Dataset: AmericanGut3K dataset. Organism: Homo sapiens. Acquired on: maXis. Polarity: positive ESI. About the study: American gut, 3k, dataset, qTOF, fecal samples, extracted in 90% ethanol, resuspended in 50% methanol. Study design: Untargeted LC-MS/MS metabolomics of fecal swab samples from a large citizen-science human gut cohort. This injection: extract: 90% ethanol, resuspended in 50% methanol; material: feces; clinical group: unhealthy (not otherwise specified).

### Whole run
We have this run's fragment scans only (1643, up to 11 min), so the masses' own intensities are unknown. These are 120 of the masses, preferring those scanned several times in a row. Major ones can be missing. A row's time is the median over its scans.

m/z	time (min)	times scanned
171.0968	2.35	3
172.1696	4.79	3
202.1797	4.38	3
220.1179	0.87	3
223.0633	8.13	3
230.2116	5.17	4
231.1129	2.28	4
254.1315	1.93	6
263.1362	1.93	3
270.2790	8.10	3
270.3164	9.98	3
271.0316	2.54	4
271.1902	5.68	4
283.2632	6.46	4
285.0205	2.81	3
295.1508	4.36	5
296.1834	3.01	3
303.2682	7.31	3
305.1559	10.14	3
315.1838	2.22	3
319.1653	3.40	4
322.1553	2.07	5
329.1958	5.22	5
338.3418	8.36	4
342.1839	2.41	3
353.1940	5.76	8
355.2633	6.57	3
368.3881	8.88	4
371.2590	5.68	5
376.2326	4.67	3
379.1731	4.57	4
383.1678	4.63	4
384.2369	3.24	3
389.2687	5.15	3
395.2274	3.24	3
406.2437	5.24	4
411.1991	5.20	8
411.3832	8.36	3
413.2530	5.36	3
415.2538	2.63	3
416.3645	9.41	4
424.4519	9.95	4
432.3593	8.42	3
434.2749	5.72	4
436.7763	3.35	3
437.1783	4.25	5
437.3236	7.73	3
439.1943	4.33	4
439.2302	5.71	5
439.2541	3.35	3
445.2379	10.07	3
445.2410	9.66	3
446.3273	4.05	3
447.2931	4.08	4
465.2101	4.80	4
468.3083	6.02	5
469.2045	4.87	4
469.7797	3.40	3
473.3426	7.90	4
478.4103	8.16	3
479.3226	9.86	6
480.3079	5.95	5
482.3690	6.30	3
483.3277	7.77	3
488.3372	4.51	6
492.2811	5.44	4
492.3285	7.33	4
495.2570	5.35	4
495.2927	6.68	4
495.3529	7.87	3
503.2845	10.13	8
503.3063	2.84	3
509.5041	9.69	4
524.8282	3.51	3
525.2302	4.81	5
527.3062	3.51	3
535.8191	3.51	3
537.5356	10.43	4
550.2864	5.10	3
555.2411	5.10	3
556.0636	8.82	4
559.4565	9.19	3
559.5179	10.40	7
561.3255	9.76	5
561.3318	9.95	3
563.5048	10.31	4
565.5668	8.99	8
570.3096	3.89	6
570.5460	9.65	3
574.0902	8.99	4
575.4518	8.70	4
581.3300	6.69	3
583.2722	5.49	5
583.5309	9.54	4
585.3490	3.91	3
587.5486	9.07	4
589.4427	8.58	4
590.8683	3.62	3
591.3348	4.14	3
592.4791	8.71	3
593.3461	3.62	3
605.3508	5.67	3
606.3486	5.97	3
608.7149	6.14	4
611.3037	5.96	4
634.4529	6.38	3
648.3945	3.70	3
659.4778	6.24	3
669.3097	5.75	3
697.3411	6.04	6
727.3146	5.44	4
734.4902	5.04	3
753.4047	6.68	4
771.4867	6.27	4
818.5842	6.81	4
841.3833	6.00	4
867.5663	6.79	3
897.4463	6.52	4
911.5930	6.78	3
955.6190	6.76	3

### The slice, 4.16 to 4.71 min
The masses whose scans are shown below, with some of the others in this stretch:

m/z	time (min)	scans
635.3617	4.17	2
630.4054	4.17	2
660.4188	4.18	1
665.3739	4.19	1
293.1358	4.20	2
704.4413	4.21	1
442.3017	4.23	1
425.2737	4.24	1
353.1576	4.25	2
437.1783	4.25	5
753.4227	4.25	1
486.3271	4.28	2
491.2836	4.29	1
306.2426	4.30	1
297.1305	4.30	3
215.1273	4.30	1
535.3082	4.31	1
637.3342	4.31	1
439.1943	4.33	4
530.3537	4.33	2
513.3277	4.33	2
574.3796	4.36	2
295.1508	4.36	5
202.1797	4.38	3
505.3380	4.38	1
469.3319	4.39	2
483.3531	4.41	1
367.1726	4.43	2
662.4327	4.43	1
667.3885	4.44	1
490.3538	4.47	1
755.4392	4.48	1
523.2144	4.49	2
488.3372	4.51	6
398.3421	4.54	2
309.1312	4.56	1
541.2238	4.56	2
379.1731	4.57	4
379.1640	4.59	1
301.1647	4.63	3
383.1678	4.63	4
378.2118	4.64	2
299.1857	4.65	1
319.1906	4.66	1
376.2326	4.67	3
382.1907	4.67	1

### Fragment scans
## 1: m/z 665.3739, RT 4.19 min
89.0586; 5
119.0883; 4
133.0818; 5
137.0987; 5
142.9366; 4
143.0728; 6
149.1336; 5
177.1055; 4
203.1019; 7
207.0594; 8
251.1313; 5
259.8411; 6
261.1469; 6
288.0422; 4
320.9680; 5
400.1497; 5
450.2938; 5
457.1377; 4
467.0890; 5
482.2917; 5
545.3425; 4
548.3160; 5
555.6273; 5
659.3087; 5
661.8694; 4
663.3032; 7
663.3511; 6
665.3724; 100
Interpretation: Tentative composition C32H57O14+. A better scan would help confirm this.

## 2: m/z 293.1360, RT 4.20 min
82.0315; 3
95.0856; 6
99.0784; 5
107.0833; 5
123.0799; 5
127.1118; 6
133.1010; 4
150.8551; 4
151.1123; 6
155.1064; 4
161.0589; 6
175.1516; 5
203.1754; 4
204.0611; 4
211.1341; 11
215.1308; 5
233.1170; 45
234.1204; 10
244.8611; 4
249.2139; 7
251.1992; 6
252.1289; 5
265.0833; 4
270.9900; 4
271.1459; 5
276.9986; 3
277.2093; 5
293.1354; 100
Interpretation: Tentative composition C14H22NaO5+. Confidence 0.87.
Fragment ions:
  293.1354 C14H22NaO5+ precursor
  233.1170 C14H17O3+
  161.0589 C10H9O2+
  155.1064 C9H15O2+
  133.1010 C10H13+
  127.1118 C8H15O+
  123.0799 C8H11O+
  95.0856 C7H11+
Chance of each structure for C14H22O5 [M+Na]+:
  13% CC(=O)OCC1C2(C)CCC(O2)C1(C)COC(C)=O
  6% CC(=O)OCC1CC2COCC2CC1COC(C)=O
  3% CC(=O)OC1C(C)C(C(C)=CCO)OC(=O)C1(C)C (in silico)
  78% not listed

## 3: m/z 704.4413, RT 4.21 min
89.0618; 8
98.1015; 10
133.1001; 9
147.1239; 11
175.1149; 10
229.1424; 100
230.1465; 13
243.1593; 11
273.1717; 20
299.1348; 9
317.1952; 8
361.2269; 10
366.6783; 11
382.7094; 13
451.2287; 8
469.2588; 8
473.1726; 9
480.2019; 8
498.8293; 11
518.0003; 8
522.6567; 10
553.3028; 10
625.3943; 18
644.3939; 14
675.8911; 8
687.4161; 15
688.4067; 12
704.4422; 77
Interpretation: Ion C32H66NO15+, likely [M+NH4]+ of C32H62O15; structure open. A better scan would help confirm this. Confidence 0.85.
Fragment ions:
  704.4422 C32H66NO15+ precursor
  688.4067 C31H62NO15+
  687.4161 C32H63O15+
  317.1952 C16H29O6+
  273.1717 C17H23NO2+•
  243.1593 C13H23O4+
  229.1424 C12H21O4+
  133.1001 C10H13+
Chance of each structure for C32H62O15 [M+NH4]+:
  10% O=C(O)CCCCCCCCC(=O)OCCOCCOCCOCCOCCOCCOCCOCCOCCOCCOCCO (in silico)
  3% O=C(CCCCCCCCC(=O)OCCOCCOCCOCCOCCOCCO)OCCOCCOCCOCCOCCO (in silico)
  87% not listed

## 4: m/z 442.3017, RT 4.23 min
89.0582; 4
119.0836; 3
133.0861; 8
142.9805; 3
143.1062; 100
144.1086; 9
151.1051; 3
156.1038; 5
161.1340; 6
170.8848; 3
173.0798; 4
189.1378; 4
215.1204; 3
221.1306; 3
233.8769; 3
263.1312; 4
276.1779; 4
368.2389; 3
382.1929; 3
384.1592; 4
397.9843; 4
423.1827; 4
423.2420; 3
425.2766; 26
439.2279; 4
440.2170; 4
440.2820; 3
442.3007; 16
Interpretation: Tentative composition C20H44NO9+. This ion alone may not settle the call. Confidence 0.72.
Fragment ions:
  442.3007 C20H44NO9+ precursor
  143.1062 C8H15O2+
  133.0861 C6H13O3+

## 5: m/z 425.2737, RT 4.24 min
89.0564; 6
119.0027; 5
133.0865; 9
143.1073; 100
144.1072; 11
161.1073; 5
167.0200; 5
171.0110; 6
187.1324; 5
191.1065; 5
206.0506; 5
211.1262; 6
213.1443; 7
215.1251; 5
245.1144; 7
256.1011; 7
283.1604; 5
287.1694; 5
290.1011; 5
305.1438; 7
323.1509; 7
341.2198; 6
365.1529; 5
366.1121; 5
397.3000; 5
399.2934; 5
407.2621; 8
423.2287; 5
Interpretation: Tentative composition C20H41O9+. A better scan would help confirm this.

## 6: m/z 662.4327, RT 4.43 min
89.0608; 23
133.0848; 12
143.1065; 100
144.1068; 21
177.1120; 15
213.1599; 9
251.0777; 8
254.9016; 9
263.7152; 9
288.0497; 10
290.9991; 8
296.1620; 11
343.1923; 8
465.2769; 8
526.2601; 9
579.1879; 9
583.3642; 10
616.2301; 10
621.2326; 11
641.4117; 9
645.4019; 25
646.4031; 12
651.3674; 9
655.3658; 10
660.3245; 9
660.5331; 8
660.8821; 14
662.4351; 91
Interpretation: Neutral losses: NH3 to 645.4019. By mass alone: 143.1065 C8H15O2+. Tentative formulas, best first: C30H64NO14+, score 0.09. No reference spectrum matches.

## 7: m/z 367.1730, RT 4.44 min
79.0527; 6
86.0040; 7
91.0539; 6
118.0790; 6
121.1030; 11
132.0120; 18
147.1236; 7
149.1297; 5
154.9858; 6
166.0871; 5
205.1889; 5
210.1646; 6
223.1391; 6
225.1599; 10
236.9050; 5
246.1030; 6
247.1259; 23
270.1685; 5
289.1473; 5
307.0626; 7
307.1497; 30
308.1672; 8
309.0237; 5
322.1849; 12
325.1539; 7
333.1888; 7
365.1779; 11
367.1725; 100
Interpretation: Tentative composition C17H28NaO7+. A better scan would help confirm this.

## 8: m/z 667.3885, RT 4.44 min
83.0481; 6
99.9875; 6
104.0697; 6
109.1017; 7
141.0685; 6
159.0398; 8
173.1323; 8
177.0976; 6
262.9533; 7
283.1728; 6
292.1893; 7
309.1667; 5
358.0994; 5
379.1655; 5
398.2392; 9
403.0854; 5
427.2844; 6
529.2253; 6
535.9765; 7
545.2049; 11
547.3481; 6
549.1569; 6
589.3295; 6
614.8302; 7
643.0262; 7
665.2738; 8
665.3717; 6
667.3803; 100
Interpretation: Tentative composition C30H60NaO14+. This ion alone may not settle the call.

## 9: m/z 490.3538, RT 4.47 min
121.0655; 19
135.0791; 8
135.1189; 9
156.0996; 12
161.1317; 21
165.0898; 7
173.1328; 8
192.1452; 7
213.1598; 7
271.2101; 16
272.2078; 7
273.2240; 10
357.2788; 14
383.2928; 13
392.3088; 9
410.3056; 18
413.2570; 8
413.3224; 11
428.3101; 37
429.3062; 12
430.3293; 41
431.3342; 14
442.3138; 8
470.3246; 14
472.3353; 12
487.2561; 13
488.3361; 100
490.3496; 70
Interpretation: Tentative composition C29H48NO5+. A better scan would help confirm this.

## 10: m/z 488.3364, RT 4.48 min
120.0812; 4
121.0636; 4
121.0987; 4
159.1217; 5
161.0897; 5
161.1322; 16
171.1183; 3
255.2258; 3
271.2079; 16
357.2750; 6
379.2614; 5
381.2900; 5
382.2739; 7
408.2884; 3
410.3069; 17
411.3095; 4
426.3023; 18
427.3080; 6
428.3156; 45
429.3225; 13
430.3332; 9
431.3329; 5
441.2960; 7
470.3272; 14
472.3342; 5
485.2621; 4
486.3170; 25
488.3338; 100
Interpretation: Tentative composition C29H46NO5+.

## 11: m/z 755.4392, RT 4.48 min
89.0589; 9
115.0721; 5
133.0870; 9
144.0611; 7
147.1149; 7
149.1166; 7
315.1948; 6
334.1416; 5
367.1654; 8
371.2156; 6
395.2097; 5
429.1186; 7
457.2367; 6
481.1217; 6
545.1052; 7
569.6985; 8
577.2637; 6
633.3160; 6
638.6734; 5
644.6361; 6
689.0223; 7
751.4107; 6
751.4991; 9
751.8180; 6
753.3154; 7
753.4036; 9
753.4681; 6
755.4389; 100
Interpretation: Tentative composition C34H68NaO16+. This ion alone may not settle the call.

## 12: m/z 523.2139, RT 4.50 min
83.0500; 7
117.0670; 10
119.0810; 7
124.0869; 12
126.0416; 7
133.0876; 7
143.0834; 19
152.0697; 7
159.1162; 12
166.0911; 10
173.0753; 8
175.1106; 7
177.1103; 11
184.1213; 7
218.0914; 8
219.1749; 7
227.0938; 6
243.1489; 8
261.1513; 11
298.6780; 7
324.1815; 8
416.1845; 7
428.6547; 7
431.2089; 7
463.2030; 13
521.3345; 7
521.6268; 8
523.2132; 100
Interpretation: Tentative composition C24H36NaO11+. A better scan would help confirm this.

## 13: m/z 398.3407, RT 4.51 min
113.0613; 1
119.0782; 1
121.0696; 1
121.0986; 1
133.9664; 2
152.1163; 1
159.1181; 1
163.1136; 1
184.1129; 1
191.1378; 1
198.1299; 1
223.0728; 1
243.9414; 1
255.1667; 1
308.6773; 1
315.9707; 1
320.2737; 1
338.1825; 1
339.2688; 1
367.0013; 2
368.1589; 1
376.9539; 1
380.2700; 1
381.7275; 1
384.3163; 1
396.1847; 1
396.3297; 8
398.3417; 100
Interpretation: Ion formula C27H44NO+; adduct and structure open. A better scan would help confirm this.

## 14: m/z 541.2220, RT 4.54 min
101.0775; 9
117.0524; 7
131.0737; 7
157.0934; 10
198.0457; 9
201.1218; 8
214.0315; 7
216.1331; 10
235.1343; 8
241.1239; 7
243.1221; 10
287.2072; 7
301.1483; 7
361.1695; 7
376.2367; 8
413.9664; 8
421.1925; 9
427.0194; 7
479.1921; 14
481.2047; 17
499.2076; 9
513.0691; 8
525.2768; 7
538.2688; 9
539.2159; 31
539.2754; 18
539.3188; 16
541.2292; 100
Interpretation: Neutral losses: C2H2O to 499.2076. No confident formula. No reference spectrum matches.

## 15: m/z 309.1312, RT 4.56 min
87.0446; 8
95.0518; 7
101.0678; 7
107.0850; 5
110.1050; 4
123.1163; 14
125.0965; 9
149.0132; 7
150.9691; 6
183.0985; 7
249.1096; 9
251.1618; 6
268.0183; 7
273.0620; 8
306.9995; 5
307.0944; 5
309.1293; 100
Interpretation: Tentative composition C14H22NaO6+.

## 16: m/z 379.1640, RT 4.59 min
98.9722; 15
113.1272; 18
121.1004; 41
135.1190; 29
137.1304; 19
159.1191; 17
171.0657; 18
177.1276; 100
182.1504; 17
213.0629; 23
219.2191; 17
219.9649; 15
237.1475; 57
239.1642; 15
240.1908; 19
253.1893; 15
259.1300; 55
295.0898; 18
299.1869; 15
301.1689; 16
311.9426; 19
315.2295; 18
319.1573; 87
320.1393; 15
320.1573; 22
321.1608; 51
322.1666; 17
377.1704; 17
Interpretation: By mass alone: 121.1004 C9H13+. No confident formula. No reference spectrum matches.

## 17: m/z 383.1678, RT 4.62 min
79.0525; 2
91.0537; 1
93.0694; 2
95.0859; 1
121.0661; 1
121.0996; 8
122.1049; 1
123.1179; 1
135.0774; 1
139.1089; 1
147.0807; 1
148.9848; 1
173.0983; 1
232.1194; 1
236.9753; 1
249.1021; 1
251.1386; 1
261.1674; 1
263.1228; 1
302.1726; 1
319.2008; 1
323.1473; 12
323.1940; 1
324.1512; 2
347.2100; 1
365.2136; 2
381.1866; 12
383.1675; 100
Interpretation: Ion C17H28NaO8+, likely [M+Na]+ of C17H28O8; structure open.

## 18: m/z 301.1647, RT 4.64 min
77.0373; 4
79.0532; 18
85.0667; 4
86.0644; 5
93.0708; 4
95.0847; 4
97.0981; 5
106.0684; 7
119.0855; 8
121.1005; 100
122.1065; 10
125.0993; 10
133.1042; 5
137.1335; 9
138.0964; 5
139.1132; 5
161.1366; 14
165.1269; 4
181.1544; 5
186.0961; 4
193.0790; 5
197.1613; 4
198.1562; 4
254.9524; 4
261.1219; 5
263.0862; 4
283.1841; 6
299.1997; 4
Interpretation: Ion C15H25O6+, likely [M+H]+ of C15H24O6; structure open. Confidence 0.73.
Fragment ions:
  121.1005 C9H13+
  119.0855 C9H11+
  95.0847 C7H11+
  79.0532 C6H7+

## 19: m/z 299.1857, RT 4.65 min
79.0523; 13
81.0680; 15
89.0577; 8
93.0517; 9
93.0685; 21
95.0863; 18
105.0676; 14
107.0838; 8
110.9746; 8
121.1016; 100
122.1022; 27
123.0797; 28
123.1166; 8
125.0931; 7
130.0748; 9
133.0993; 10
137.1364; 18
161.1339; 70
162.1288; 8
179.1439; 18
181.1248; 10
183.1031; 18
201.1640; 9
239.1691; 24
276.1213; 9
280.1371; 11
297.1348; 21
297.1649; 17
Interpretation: Tentative composition C16H27O5+.

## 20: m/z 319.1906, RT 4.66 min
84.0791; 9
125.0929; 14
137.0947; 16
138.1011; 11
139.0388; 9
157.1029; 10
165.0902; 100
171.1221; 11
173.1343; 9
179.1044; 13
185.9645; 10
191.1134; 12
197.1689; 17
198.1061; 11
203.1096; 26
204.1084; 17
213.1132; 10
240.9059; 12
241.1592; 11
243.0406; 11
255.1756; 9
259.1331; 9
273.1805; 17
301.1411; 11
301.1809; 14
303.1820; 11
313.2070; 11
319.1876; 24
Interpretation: Ion formula C19H27O4+; adduct and structure open. Much of the strong signal is not assigned to this ion.

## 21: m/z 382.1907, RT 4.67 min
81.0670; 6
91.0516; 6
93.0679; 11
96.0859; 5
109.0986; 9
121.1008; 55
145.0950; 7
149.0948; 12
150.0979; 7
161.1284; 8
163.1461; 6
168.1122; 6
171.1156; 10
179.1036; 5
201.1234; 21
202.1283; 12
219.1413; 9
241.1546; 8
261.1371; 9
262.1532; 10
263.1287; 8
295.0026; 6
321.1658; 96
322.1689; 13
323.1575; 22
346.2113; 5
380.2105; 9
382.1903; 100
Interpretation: Tentative composition C18H30NaO7+. What was isolated is the M+1 isotope of that ion. Confidence 0.62.

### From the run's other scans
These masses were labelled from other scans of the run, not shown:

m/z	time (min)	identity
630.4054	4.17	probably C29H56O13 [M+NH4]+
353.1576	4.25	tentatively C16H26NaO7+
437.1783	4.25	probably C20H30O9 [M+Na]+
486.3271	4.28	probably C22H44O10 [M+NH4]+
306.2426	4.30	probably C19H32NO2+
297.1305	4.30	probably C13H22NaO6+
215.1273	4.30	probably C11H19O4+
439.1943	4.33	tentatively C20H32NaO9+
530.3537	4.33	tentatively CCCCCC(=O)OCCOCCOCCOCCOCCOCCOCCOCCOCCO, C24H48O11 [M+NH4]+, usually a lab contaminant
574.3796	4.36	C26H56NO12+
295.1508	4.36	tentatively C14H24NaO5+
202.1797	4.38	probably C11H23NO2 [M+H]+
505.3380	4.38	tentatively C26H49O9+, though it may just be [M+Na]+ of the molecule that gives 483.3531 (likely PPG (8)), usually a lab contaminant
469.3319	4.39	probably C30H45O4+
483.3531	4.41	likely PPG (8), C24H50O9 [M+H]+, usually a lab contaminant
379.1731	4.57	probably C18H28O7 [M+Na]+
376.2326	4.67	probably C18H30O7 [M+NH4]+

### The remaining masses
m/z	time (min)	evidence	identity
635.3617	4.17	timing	probably [M+Na]+ of the molecule that gives 630.4054 (C29H56O13)
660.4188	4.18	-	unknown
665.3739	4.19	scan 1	tentatively C32H57O14+
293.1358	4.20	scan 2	tentatively C14H22NaO5+
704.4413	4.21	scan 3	probably C32H62O15 [M+NH4]+
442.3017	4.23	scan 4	tentatively C20H44NO9+
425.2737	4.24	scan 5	tentatively C20H41O9+
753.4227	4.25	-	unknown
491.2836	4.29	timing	probably [M+Na]+ of the molecule that gives 486.3271 (C22H44O10)
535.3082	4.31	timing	probably [M+Na]+ of the molecule that gives 530.3537 (tentatively CCCCCC(=O)OCCOCCOCCOCCOCCOCCOCCOCCOCCO), usually a lab contaminant
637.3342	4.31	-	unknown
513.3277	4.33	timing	probably [M+H]+ of the molecule that gives 530.3537 (tentatively CCCCCC(=O)OCCOCCOCCOCCOCCOCCOCCOCCOCCO), usually a lab contaminant
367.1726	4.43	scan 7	tentatively C17H28NaO7+
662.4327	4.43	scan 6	unknown
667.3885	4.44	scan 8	tentatively C30H60NaO14+
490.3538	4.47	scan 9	tentatively C29H48NO5+
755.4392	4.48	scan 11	tentatively C34H68NaO16+
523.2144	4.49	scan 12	tentatively C24H36NaO11+
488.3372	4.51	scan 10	tentatively C29H46NO5+
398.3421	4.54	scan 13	probably C27H44NO+
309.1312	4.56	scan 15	tentatively C14H22NaO6+
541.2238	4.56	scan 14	unknown
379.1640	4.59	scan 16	unknown
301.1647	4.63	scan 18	probably C15H24O6 [M+H]+
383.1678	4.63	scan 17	probably C17H28O8 [M+Na]+
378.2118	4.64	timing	probably [M+NH4]+ of the molecule that gives 383.1678 (C17H28O8)
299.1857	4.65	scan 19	tentatively C16H27O5+
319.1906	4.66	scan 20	probably C19H27O4+ (the spectrum may be mixed)
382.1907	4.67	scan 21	perhaps an isotope peak of C18H30NaO7+

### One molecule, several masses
- At 4.17 min, 2 masses probably come from one molecule, C29H56O13: 630.4054 [M+NH4]+ and 635.3617 [M+Na]+.
- At 4.28 min, 2 masses probably come from one molecule, C22H44O10: 486.3271 [M+NH4]+ and 491.2836 [M+Na]+.
- At 4.33 min, 3 masses probably come from one molecule, tentatively CCCCCC(=O)OCCOCCOCCOCCOCCOCCOCCOCCOCCO (C24H48O11), usually a lab contaminant: 530.3537 [M+NH4]+, 513.3277 [M+H]+ and 535.3082 [M+Na]+.
- At 4.63 min, 2 masses probably come from one molecule, C17H28O8: 383.1678 [M+Na]+ and 378.2118 [M+NH4]+.